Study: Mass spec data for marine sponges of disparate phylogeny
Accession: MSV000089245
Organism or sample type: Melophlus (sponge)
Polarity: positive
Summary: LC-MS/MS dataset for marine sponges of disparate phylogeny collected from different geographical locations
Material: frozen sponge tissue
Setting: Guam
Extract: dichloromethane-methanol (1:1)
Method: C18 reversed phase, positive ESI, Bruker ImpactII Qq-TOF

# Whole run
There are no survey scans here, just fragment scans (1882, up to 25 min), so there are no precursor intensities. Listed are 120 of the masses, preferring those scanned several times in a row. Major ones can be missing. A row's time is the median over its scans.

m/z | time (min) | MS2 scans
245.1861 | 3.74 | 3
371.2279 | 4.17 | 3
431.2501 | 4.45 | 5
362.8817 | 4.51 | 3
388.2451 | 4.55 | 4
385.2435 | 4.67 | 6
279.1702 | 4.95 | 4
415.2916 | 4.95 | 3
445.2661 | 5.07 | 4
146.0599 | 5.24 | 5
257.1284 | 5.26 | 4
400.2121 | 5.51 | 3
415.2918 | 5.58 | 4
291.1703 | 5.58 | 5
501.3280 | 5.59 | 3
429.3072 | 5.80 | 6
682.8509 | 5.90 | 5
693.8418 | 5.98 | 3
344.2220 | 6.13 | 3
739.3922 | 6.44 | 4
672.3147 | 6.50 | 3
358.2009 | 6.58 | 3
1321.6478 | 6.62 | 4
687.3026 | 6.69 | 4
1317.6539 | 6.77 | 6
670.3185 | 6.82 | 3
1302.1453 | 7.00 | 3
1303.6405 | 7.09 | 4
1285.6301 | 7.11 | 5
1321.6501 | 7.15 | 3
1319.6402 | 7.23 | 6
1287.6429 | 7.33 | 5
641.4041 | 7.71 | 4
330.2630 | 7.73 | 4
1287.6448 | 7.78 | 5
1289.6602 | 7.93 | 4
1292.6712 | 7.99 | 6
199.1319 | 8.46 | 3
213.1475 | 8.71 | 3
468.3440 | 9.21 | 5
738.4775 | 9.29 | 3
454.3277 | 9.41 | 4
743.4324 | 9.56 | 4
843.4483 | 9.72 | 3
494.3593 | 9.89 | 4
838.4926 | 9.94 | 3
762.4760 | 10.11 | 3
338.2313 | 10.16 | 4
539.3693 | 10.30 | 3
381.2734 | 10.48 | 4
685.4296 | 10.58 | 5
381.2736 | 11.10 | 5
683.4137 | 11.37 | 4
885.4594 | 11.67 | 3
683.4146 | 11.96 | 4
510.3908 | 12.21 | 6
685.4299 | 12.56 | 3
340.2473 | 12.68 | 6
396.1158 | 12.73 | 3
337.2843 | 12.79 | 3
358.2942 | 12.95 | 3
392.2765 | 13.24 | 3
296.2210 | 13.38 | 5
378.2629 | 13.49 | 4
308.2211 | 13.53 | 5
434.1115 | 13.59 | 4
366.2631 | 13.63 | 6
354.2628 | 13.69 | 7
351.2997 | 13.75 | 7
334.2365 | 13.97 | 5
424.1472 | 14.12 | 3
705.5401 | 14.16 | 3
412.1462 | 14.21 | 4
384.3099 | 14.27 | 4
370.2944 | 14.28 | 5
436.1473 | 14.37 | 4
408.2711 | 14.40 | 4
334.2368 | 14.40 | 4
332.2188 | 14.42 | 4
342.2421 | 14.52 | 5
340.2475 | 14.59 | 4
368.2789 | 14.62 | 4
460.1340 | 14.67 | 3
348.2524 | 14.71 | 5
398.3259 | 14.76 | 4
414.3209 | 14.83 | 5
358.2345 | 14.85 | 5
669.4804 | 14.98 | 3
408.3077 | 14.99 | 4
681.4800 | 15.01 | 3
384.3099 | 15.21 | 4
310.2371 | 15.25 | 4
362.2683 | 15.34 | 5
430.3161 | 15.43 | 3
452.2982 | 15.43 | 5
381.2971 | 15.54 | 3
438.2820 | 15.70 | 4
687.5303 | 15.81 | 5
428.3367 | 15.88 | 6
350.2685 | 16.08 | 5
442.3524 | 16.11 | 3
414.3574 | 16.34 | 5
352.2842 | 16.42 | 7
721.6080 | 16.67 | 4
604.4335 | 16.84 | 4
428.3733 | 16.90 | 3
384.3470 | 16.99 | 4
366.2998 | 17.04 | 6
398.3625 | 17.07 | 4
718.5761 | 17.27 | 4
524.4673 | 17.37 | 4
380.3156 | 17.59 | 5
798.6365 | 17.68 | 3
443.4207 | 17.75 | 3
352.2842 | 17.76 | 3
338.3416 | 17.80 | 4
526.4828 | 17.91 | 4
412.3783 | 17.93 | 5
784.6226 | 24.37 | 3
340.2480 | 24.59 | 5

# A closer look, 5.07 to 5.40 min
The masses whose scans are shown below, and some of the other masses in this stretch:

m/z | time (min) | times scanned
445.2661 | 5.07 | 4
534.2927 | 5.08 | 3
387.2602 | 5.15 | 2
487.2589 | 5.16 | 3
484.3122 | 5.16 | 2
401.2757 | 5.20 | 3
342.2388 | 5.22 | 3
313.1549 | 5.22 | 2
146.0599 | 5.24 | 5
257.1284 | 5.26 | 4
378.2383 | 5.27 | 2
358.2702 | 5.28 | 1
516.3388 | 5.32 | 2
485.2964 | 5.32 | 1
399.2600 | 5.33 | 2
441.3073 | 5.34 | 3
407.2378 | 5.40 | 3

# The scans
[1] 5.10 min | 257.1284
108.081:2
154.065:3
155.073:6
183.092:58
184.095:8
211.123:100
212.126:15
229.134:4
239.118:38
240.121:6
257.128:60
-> Assigned ions: 239.118 C15H15N2O+, 229.134 C14H17N2O+, 211.123 C14H15N2+, 183.092 C12H11N2+. Ion formula C15H17N2O2+; adduct and structure open.

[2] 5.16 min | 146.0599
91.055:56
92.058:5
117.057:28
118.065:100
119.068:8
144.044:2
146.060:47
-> Fragments: 118.065 C8H8N+, 91.055 C7H7+. Ion formula C9H8NO+; adduct and structure open.

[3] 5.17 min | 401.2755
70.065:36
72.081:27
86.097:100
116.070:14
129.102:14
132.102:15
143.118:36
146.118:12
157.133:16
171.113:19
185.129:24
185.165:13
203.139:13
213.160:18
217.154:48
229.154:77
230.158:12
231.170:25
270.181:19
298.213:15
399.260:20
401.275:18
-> Ion C19H37N4O5+, likely [M+H]+ of C19H36N4O5; structure open.

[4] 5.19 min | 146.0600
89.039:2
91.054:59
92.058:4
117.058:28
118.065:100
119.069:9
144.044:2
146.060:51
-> Assigned ions: 118.065 C8H8N+, 91.054 C7H7+. Ion formula C9H8NO+; adduct and structure open.

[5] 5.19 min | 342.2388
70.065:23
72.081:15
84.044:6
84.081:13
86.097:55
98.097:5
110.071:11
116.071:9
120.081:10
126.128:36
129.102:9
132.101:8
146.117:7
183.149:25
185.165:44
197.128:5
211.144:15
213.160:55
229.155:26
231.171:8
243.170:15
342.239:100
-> Assigned ions: 229.155 C11H21N2O3+, 213.160 C11H21N2O2+, 185.165 C10H21N2O+, 183.149 C10H19N2O+, 126.128 C8H16N+, 86.097 C5H12N+. Ion formula C17H32N3O4+; adduct and structure open. Class: Carboxylic acids and derivatives. Possibly formed in the source.

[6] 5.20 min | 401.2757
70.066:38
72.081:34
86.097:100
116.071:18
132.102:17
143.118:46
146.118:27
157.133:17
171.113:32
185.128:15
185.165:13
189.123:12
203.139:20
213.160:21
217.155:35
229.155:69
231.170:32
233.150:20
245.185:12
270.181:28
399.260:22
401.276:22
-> Fragments: 229.155 C11H21N2O3+, 217.155 C10H21N2O3+, 143.118 C7H15N2O+, 86.097 C5H12N+, 72.081 C4H10N+, 70.066 C4H8N+. Ion C19H37N4O5+, likely [M+H]+ of C19H36N4O5; structure open.

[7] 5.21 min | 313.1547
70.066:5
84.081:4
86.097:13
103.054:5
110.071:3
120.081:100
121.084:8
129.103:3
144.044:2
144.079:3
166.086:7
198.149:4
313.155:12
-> Assigned ions: 166.086 C9H12NO2+, 120.081 C8H10N+, 103.054 C8H7+, 86.097 C5H12N+, 84.081 C5H10N+, 70.066 C4H8N+. [M+H]+ of C18H20N2O3: Phe-Phe, NC(Cc1ccccc1)C(=O)NC(Cc1ccccc1)C(=O)O, or an isomer much like it.

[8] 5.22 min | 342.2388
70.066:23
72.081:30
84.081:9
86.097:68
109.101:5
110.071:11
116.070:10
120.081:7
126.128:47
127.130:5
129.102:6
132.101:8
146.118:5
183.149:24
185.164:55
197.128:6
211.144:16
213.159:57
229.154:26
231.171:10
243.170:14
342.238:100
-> Peaks explained: 213.159 C11H21N2O2+, 185.164 C10H21N2O+, 86.097 C5H12N+. Ion formula C17H32N3O4+; adduct and structure open. Possibly formed in the source.

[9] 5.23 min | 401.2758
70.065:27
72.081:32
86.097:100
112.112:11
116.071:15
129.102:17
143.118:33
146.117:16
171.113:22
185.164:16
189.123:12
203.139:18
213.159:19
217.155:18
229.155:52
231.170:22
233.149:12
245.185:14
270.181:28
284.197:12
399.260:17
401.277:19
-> Fragment formulas: 229.155 C11H21N2O3+, 143.118 C7H15N2O+, 86.097 C5H12N+. Ion C19H37N4O5+, likely [M+H]+ of C19H36N4O5; structure open.

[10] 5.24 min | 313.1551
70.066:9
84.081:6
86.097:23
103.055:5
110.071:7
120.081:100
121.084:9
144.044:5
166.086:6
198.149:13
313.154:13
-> Fragments: 166.086 C9H12NO2+, 120.081 C8H10N+, 103.055 C8H7+, 86.097 C5H12N+, 84.081 C5H10N+, 70.066 C4H8N+. [M+H]+ of C18H20N2O3: Phe-Phe, NC(Cc1ccccc1)C(=O)NC(Cc1ccccc1)C(=O)O, or an isomer much like it.

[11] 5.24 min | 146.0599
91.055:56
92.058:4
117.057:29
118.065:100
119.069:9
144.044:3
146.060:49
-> Ion formula C9H8NO+; adduct and structure open.

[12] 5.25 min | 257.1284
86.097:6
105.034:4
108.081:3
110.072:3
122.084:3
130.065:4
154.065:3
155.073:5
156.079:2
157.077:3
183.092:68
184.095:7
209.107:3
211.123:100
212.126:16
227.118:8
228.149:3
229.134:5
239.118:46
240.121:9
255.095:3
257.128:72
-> Fragment formulas: 239.118 C15H15N2O+, 229.134 C14H17N2O+, 227.118 C14H15N2O+, 211.123 C14H15N2+, 183.092 C12H11N2+, 86.097 C5H12N+. Ion formula C15H17N2O2+; adduct and structure open.

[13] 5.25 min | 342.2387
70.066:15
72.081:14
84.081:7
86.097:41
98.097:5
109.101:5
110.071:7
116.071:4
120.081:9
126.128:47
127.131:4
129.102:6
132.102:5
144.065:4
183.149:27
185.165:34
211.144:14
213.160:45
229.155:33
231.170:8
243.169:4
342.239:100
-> Fragments: 213.160 C11H21N2O2+, 126.128 C8H16N+. Ion formula C17H32N3O4+; adduct and structure open. Possibly formed in the source.

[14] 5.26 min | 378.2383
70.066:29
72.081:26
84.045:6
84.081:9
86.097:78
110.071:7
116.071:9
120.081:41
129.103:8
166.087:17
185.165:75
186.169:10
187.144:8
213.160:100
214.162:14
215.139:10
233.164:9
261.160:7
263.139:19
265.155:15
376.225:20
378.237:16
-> Fragment formulas: 213.160 C11H21N2O2+, 185.165 C10H21N2O+, 120.081 C8H10N+, 86.097 C5H12N+, 72.081 C4H10N+, 70.066 C4H8N+. [M+H]+ of C20H31N3O4; a weak lead is Leu-Val-Phe, CC(C)CC(N)C(=O)NC(C(=O)NC(Cc1ccccc1)C(=O)O)C(C)C or something close to it.
Structure candidates for C20H31N3O4 [M+H]+, most likely first: Leu-Val-Phe, CC(C)CC(N)C(=O)NC(C(=O)NC(Cc1ccccc1)C(=O)O)C(C)C (0.18) | Ile-Val-Phe, CCC(C)C(N)C(=O)NC(C(=O)NC(Cc1ccccc1)C(=O)O)C(C)C (0.09) | Val-Ile-Phe, CCC(C)C(NC(=O)C(N)C(C)C)C(=O)NC(Cc1ccccc1)C(=O)O (0.03) | something else (0.70)

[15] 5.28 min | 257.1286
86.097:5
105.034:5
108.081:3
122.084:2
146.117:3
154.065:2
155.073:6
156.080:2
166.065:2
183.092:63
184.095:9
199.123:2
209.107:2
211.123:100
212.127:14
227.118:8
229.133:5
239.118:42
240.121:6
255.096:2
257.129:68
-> Fragment formulas: 239.118 C15H15N2O+, 229.133 C14H17N2O+, 227.118 C14H15N2O+, 211.123 C14H15N2+, 183.092 C12H11N2+, 86.097 C5H12N+. Ion formula C15H17N2O2+; adduct and structure open.

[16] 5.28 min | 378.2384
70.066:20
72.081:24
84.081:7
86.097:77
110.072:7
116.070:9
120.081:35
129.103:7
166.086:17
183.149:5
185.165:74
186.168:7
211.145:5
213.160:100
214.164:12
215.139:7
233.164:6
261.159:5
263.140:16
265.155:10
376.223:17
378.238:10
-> Assigned ions: 213.160 C11H21N2O2+, 86.097 C5H12N+. [M+H]+ of C20H31N3O4; a weak lead is Leu-Val-Phe, CC(C)CC(N)C(=O)NC(C(=O)NC(Cc1ccccc1)C(=O)O)C(C)C or something close to it.
Structure candidates for C20H31N3O4 [M+H]+, most likely first: Leu-Val-Phe, CC(C)CC(N)C(=O)NC(C(=O)NC(Cc1ccccc1)C(=O)O)C(C)C (0.18) | Ile-Val-Phe, CCC(C)C(N)C(=O)NC(C(=O)NC(Cc1ccccc1)C(=O)O)C(C)C (0.09) | Val-Ile-Phe, CCC(C)C(NC(=O)C(N)C(C)C)C(=O)NC(Cc1ccccc1)C(=O)O (0.03) | something else (0.70)

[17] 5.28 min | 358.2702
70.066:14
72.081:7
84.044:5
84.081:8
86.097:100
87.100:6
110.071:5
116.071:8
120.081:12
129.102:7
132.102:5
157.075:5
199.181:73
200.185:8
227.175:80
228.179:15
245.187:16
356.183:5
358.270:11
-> Assigned product ions: 227.175 C12H23N2O2+, 199.181 C11H23N2O+, 86.097 C5H12N+. Ion C18H36N3O4+, likely [M+H]+ of C18H35N3O4; structure open.
Structure candidates for C18H35N3O4 [M+H]+, most likely first: Leu-leu-leu, CC(C)CC(N)C(=O)NC(CC(C)C)C(=O)NC(CC(C)C)C(=O)O (0.15) | Ile-Ile-Ile, CCC(C)C(N)C(=O)NC(C(=O)NC(C(=O)O)C(C)CC)C(C)CC (0.04) | something else (0.81)

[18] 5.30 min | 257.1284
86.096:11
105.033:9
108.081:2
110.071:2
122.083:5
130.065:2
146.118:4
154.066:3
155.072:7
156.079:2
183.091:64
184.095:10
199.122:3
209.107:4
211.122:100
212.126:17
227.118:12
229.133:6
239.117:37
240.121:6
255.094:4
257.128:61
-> Assigned product ions: 239.117 C15H15N2O+, 211.122 C14H15N2+, 183.091 C12H11N2+. Ion formula C15H17N2O2+; adduct and structure open.

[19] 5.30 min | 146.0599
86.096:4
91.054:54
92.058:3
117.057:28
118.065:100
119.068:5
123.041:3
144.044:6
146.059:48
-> Fragments: 118.065 C8H8N+, 91.054 C7H7+. Ion formula C9H8NO+; adduct and structure open.

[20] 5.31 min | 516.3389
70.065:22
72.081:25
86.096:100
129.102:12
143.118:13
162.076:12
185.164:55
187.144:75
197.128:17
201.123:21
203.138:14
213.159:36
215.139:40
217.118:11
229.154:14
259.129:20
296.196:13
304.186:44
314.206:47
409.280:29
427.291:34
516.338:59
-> Assigned product ions: 314.206 C15H28N3O4+, 187.144 C9H19N2O2+, 185.164 C10H21N2O+, 86.096 C5H12N+. Ion C24H46N5O7+, likely [M+H]+ of C24H45N5O7; structure open.

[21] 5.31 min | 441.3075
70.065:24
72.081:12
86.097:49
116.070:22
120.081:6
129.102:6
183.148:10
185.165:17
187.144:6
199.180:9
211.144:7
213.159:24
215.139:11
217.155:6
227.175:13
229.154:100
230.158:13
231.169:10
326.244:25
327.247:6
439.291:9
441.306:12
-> Assigned product ions: 326.244 C17H32N3O3+, 229.154 C11H21N2O3+, 86.097 C5H12N+. Ion C22H41N4O5+, likely [M+H]+ of C22H40N4O5; structure open.

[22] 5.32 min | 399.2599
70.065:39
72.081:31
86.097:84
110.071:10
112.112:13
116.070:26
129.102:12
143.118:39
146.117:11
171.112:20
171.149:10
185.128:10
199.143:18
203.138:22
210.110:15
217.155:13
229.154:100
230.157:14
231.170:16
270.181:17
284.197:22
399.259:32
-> Fragment formulas: 229.154 C11H21N2O3+, 86.097 C5H12N+. Ion C19H35N4O5+, likely [M+H]+ of C19H34N4O5; structure open.

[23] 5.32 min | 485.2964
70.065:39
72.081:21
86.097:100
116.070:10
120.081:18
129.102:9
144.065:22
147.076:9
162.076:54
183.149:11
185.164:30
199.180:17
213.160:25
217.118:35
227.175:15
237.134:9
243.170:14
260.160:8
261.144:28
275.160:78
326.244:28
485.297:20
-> Low-mass fragments fit 144.065 C6H10NO3+, 120.081 C8H10N+, 86.097 C5H12N+, 72.081 C4H10N+, 70.065 C4H8N+. No formula scored well. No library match.

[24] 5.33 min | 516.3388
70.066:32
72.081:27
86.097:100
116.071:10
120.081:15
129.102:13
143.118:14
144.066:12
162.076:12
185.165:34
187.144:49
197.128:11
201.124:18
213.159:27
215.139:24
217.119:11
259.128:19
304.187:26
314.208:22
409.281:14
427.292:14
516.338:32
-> Assigned product ions: 187.144 C9H19N2O2+, 185.165 C10H21N2O+, 86.097 C5H12N+, 70.066 C4H8N+. Ion C24H46N5O7+, likely [M+H]+ of C24H45N5O7; structure open.

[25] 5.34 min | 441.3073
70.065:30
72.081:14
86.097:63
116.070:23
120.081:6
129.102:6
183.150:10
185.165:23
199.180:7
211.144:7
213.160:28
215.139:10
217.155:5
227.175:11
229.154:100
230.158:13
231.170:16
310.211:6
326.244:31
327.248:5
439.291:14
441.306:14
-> Fragment formulas: 326.244 C17H32N3O3+, 229.154 C11H21N2O3+, 86.097 C5H12N+, 70.065 C4H8N+. Ion C22H41N4O5+, likely [M+H]+ of C22H40N4O5; structure open.

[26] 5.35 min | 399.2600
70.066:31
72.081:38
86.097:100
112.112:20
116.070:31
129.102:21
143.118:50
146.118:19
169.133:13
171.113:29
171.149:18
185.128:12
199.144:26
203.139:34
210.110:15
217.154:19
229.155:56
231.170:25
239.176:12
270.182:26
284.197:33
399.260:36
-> Fragment formulas: 229.155 C11H21N2O3+, 143.118 C7H15N2O+, 86.097 C5H12N+, 72.081 C4H10N+. Best ion formula, uncertain: C19H35N4O5+.
Structure candidates for C19H34N4O5 [M+H]+, most likely first: CCC(C)C(NC(=O)C1CCCN1C(=O)C(NC(=O)C(C)N)C(C)C)C(=O)O (0.07) | CCC(C)C(N)C(=O)NC(C)C(=O)NC(C(=O)N1CCCC1C(=O)O)C(C)C (0.04) | something else (0.89)

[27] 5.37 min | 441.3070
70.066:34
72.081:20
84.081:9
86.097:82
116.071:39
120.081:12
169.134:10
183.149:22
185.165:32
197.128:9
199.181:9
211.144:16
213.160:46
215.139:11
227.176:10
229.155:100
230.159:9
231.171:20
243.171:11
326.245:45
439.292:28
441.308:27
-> Fragments: 229.155 C11H21N2O3+, 213.160 C11H21N2O2+, 116.071 C5H10NO2+, 86.097 C5H12N+. Ion C22H41N4O5+, likely [M+H]+ of C22H40N4O5; structure open. Class: Polypeptides.

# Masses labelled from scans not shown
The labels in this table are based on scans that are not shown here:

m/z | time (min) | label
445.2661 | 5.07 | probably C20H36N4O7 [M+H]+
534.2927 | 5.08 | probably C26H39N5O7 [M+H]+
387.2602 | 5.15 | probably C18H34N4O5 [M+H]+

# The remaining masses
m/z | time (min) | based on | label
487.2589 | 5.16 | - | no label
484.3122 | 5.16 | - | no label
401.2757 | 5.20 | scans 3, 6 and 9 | probably C19H36N4O5 [M+H]+
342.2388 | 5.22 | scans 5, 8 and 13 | C17H32N3O4+
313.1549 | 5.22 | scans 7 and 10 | Phe-Phe or an isomer, C18H20N2O3 [M+H]+
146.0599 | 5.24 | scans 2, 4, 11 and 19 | C9H8NO+
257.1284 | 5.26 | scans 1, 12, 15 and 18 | C15H17N2O2+
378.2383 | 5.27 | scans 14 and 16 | tentatively Leu-Val-Phe or an isomer, C20H31N3O4 [M+H]+
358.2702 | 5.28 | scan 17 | probably C18H35N3O4 [M+H]+
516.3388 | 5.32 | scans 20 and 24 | probably C24H45N5O7 [M+H]+
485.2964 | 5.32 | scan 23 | no label
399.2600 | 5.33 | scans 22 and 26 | probably C19H34N4O5 [M+H]+
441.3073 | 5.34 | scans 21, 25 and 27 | probably C22H40N4O5 [M+H]+
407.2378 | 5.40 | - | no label